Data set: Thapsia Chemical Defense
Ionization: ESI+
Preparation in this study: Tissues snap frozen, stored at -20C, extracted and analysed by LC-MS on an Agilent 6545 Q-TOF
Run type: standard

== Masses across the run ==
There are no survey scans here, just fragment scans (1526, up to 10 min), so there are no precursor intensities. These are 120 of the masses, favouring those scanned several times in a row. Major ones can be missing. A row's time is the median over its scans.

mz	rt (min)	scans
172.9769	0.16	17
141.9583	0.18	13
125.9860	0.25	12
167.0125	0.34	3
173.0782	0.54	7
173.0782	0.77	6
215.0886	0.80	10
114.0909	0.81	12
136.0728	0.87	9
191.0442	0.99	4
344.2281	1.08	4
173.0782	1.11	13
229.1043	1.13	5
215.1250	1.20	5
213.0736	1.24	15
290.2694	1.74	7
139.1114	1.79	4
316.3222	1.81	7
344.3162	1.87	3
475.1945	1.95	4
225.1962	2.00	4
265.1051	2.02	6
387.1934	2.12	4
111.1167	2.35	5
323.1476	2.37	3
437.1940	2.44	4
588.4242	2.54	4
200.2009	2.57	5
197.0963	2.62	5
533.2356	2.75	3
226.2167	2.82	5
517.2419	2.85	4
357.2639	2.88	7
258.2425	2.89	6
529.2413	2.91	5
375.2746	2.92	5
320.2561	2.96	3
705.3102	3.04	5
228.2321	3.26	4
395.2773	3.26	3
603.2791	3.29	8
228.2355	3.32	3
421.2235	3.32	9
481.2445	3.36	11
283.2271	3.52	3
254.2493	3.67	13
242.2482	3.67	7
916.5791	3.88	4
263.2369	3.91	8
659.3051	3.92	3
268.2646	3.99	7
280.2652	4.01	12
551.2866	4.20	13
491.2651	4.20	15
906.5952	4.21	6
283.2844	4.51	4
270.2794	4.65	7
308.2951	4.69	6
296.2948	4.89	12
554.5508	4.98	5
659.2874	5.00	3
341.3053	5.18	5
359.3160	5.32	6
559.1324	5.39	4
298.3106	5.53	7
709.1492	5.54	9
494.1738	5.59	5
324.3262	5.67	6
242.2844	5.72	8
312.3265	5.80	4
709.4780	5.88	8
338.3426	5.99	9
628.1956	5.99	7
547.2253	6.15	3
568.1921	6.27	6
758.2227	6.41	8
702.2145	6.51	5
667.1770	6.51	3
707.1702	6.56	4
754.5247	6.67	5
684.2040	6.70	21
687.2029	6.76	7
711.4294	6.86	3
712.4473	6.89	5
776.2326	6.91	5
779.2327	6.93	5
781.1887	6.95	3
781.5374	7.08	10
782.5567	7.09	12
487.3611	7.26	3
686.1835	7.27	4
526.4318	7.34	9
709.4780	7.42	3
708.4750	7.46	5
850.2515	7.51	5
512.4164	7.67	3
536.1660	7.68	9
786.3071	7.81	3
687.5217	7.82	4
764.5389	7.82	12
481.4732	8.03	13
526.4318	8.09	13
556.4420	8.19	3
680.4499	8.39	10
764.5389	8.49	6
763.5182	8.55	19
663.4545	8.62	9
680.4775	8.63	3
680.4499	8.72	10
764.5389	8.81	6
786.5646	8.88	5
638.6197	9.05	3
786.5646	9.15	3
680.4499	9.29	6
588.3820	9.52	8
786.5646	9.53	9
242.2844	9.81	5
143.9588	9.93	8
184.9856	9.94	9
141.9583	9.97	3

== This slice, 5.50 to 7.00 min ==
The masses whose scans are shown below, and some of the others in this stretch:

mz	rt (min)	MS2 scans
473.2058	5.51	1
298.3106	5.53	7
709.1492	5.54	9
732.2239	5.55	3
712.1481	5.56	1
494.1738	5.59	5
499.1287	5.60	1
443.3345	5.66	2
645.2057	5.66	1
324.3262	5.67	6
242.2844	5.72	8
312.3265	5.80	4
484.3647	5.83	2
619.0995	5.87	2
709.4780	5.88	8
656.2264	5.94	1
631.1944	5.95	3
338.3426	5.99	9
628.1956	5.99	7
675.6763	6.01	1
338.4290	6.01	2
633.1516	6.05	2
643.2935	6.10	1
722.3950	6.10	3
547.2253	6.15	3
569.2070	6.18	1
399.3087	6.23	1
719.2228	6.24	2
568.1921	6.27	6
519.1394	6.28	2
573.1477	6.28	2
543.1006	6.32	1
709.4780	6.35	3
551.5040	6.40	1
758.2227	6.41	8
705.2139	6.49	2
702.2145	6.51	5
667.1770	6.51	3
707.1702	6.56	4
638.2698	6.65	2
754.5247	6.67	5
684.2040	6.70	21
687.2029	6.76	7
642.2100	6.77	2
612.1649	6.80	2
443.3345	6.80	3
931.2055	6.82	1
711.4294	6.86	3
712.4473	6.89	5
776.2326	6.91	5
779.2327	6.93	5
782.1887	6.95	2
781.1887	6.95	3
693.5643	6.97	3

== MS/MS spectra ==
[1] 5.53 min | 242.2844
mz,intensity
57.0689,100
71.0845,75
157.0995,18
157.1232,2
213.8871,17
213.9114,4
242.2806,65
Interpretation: Ranked ion formulas (unconfirmed): C16H36N+, score 0.82. If C16H36N+: peaks explained: 71.0845 C5H11+, 57.0689 C4H9+.

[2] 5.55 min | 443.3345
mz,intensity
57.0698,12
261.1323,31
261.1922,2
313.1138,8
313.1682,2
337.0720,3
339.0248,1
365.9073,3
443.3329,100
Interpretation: Ion formula probably C23H48NaO6+. A better scan would help confirm this.

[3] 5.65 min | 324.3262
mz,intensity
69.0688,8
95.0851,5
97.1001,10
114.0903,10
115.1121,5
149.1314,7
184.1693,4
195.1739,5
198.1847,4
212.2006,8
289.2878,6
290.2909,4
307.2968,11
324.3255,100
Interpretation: A weak lead: FA 21:1 amide, C21H41NO, [M+H]+.
Peaks:
- m/z 324.3255 precursor
- m/z 307.2968 C21H39O+ loss of NH3
- m/z 289.2878 C21H37+ loss of H2O + NH3
- m/z 212.2006 C13H26NO+ loss of C8H16
- m/z 198.1847 C12H24NO+ loss of C9H18
- m/z 195.1739 C13H23O+ loss of C8H19N
- m/z 184.1693 C11H22NO+ loss of C10H20
- m/z 149.1314 C11H17+
- m/z 115.1121 C7H15O+
- m/z 114.0903 C6H12NO+
- m/z 97.1001 C7H13+
- m/z 95.0851 C7H11+
- m/z 69.0688 C5H9+

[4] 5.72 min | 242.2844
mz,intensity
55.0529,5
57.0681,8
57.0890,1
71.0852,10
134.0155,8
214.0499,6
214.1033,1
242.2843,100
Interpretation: Ion formula C16H36N+; adduct and structure open.

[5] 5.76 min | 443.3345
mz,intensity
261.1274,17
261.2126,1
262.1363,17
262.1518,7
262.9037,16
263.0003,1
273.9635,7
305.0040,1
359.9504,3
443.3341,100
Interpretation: Ion formula probably C23H48NaO6+. A better scan would help confirm this.

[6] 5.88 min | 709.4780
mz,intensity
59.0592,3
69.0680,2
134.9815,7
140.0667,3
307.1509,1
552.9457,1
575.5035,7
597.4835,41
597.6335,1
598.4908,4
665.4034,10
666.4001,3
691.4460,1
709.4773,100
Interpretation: Likely CCCCCC=CCC=CCCCCCCCC(=O)OC(COC(=O)CCCCCCCCCCCCCCC)COP(=O)(O)OC or a close isomer (C38H71O8P, [M+Na]+). Class: Glycerophospholipids.
Chance of each structure for C38H71O8P [M+Na]+:
- CCCCCC=CCC=CCCCCCCCC(=O)OC(COC(=O)CCCCCCCCCCCCCCC)COP(=O)(O)OC (0.32)
- none of these (0.68)
Peaks:
- m/z 709.4773 precursor
- m/z 134.9815 CH5NaO4P+

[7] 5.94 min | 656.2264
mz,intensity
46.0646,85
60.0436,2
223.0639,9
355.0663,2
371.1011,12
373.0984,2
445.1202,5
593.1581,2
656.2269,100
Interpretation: Small ions: 46.0646 C2H8N+. Ranked ion formulas (unconfirmed): C40H34NO8+, score 0.12.

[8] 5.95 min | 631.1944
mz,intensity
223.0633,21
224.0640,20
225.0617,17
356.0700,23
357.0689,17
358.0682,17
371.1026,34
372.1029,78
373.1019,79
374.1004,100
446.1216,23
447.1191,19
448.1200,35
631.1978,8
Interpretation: Reads as siloxane background ion. A better scan would help confirm this.

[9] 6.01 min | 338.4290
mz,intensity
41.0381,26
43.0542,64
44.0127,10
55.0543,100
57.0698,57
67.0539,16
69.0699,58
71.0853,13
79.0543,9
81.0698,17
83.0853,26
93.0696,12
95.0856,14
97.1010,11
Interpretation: Small ions: 97.1010 C7H13+, 95.0856 C7H11+, 93.0696 C7H9+, 83.0853 C6H11+, 81.0698 C6H9+, 79.0543 C6H7+, 71.0853 C5H11+, 69.0699 C5H9+, 67.0539 C5H7+, 57.0698 C4H9+, 55.0543 C4H7+, 43.0542 C3H7+, 41.0381 C3H5+.

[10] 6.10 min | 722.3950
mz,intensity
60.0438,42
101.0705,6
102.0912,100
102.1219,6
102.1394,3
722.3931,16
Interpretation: Small ions: 101.0705 C4H9N2O+, 60.0438 C2H6NO+.

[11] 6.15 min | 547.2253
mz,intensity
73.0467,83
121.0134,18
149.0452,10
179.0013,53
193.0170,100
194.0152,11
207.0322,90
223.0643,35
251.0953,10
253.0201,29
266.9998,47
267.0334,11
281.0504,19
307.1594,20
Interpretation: Reads as siloxane background ion.

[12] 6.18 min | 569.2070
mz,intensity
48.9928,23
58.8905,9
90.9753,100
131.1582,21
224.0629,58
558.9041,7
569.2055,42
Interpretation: Ion formula probably C30H34ClN2O7+. A better scan would help confirm this.

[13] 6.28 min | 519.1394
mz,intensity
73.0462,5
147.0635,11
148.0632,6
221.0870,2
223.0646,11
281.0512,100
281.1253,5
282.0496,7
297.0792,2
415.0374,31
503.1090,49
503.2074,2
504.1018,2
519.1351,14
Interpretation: Reads as siloxane background ion.

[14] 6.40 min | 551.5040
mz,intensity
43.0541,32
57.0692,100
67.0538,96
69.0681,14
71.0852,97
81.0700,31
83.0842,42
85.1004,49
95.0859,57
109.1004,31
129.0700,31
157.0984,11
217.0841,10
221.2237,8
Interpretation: Ion formula probably C35H67O4+.
Peaks:
- m/z 129.0700 C10H9+
- m/z 109.1004 C8H13+
- m/z 95.0859 C7H11+
- m/z 85.1004 C6H13+
- m/z 83.0842 C6H11+
- m/z 81.0700 C6H9+
- m/z 71.0852 C5H11+
- m/z 67.0538 C5H7+
- m/z 57.0692 C4H9+
- m/z 43.0541 C3H7+

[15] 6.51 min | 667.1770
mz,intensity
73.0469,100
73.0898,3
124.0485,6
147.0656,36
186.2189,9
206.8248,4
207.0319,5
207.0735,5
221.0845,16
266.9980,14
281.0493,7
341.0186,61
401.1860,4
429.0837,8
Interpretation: Reads as siloxane background ion.

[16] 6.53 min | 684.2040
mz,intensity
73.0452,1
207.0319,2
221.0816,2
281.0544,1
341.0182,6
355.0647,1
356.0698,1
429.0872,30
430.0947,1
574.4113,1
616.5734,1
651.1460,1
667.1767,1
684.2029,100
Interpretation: Reads as siloxane background ion. A better scan would help confirm this.

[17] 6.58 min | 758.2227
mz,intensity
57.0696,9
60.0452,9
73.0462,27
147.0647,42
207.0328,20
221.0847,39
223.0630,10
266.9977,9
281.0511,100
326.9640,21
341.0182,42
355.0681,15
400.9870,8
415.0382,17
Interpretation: Small ions: 60.0452 C2H6NO+, 57.0696 C4H9+.

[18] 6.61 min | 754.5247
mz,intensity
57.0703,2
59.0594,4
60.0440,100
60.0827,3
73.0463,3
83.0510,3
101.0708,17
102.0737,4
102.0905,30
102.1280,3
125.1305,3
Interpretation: Small ions: 101.0708 C4H9N2O+, 60.0440 C2H6NO+.

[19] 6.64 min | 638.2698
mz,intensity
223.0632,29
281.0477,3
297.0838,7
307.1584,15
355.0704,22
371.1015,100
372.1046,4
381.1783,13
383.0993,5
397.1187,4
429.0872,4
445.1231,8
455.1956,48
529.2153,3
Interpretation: Reads as siloxane background ion. A better scan would help confirm this.

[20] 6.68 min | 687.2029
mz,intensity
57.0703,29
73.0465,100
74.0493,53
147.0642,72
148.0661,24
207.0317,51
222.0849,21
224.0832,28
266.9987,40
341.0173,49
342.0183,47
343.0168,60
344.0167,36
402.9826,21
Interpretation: Small ions: 57.0703 C4H9+.

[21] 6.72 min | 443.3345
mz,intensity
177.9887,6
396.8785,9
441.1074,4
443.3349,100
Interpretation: Ion formula probably C23H48NaO6+. A better scan would help confirm this.

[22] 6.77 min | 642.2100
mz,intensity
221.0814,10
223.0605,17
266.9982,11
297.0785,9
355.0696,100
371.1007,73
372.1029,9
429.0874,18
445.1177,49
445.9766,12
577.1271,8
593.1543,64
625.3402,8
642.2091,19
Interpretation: Reads as siloxane background ion.

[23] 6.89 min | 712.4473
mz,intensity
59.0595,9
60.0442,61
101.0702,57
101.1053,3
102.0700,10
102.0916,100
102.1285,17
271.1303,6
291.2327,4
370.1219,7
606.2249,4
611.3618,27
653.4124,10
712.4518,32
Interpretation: Small ions: 102.1285 C6H16N+, 102.0916 C5H12NO+, 101.0702 C4H9N2O+, 60.0442 C2H6NO+, 59.0595 C2H7N2+.

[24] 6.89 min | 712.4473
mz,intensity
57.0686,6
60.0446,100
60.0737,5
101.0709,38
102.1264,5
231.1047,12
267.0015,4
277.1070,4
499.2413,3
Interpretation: Small ions: 101.0709 C4H9N2O+, 60.0446 C2H6NO+, 57.0686 C4H9+.

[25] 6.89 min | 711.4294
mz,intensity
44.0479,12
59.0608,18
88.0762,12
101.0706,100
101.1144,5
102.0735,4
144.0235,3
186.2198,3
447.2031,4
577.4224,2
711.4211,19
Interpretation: Small ions: 101.0706 C4H9N2O+, 88.0762 C4H10NO+, 59.0608 C2H7N2+.

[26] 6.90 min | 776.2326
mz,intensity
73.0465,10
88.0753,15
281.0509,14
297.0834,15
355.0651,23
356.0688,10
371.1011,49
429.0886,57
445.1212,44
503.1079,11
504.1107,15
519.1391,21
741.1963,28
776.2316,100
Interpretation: Reads as siloxane background ion.

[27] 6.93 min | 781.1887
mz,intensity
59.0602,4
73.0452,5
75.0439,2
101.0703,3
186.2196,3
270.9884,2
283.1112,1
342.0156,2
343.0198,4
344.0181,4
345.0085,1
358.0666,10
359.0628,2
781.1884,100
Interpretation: Small ions: 101.0703 C4H9N2O+, 75.0439 C3H7O2+, 59.0602 C2H7N2+.

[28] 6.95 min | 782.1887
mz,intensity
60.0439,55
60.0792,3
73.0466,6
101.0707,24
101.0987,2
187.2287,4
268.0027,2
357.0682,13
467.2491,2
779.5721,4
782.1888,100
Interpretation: Small ions: 101.0707 C4H9N2O+, 60.0439 C2H6NO+.

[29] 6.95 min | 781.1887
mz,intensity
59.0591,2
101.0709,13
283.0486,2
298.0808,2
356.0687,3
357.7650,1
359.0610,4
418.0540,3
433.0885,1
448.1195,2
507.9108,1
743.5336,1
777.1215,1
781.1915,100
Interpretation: Small ions: 101.0709 C4H9N2O+, 59.0591 C2H7N2+.

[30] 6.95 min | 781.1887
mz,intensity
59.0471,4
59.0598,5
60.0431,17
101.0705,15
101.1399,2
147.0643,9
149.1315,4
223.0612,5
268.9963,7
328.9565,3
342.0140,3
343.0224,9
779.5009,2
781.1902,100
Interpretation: Small ions: 101.0705 C4H9N2O+, 60.0431 C2H6NO+, 59.0598 C2H7N2+.

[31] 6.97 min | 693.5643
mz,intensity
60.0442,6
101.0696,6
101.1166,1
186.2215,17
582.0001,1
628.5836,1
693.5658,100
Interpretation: Small ions: 101.0696 C4H9N2O+, 60.0442 C2H6NO+.

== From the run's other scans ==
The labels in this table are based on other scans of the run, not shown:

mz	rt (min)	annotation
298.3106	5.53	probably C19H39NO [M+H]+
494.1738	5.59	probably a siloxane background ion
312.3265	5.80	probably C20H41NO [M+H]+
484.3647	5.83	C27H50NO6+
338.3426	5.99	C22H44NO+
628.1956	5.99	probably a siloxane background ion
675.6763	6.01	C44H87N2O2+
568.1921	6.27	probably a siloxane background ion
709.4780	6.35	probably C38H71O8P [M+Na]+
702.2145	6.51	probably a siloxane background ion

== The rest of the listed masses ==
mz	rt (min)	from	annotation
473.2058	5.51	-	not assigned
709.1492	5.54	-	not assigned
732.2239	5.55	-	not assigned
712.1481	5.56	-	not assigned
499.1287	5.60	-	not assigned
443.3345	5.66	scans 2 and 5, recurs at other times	tentatively C23H48NaO6+ (perhaps background, or a peak's tail)
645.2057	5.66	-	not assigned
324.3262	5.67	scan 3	tentatively FA 21:1 amide, C21H41NO [M+H]+, usually a lab contaminant
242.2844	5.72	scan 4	probably C16H36N+
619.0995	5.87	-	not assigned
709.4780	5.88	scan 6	likely CCCCCC=CCC=CCCCCCCCC(=O)OC(COC(=O)CCCCCCCCCCCCCCC)COP(=O)(O)OC or an isomer, C38H71O8P [M+Na]+
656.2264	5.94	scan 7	not assigned
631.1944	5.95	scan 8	probably a siloxane background ion
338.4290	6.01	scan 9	not assigned
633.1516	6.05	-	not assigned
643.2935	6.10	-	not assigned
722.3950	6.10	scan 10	not assigned
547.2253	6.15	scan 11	probably a siloxane background ion
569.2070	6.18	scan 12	tentatively C30H34ClN2O7+
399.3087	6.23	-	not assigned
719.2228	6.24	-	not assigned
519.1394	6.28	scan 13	probably a siloxane background ion
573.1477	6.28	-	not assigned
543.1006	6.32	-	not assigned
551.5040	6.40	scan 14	tentatively C35H67O4+
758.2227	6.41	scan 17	not assigned
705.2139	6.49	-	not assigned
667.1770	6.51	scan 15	probably a siloxane background ion
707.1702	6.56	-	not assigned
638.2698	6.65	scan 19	probably a siloxane background ion
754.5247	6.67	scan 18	not assigned
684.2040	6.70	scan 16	probably a siloxane background ion
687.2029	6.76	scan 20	not assigned
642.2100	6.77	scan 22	probably a siloxane background ion
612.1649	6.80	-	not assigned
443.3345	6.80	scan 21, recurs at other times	tentatively C23H48NaO6+ (perhaps background, or a peak's tail)
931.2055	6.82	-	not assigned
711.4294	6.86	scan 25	not assigned
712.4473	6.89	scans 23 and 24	not assigned
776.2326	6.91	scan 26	probably a siloxane background ion
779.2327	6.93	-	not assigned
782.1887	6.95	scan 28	not assigned
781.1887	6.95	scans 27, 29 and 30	not assigned
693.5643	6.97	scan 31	not assigned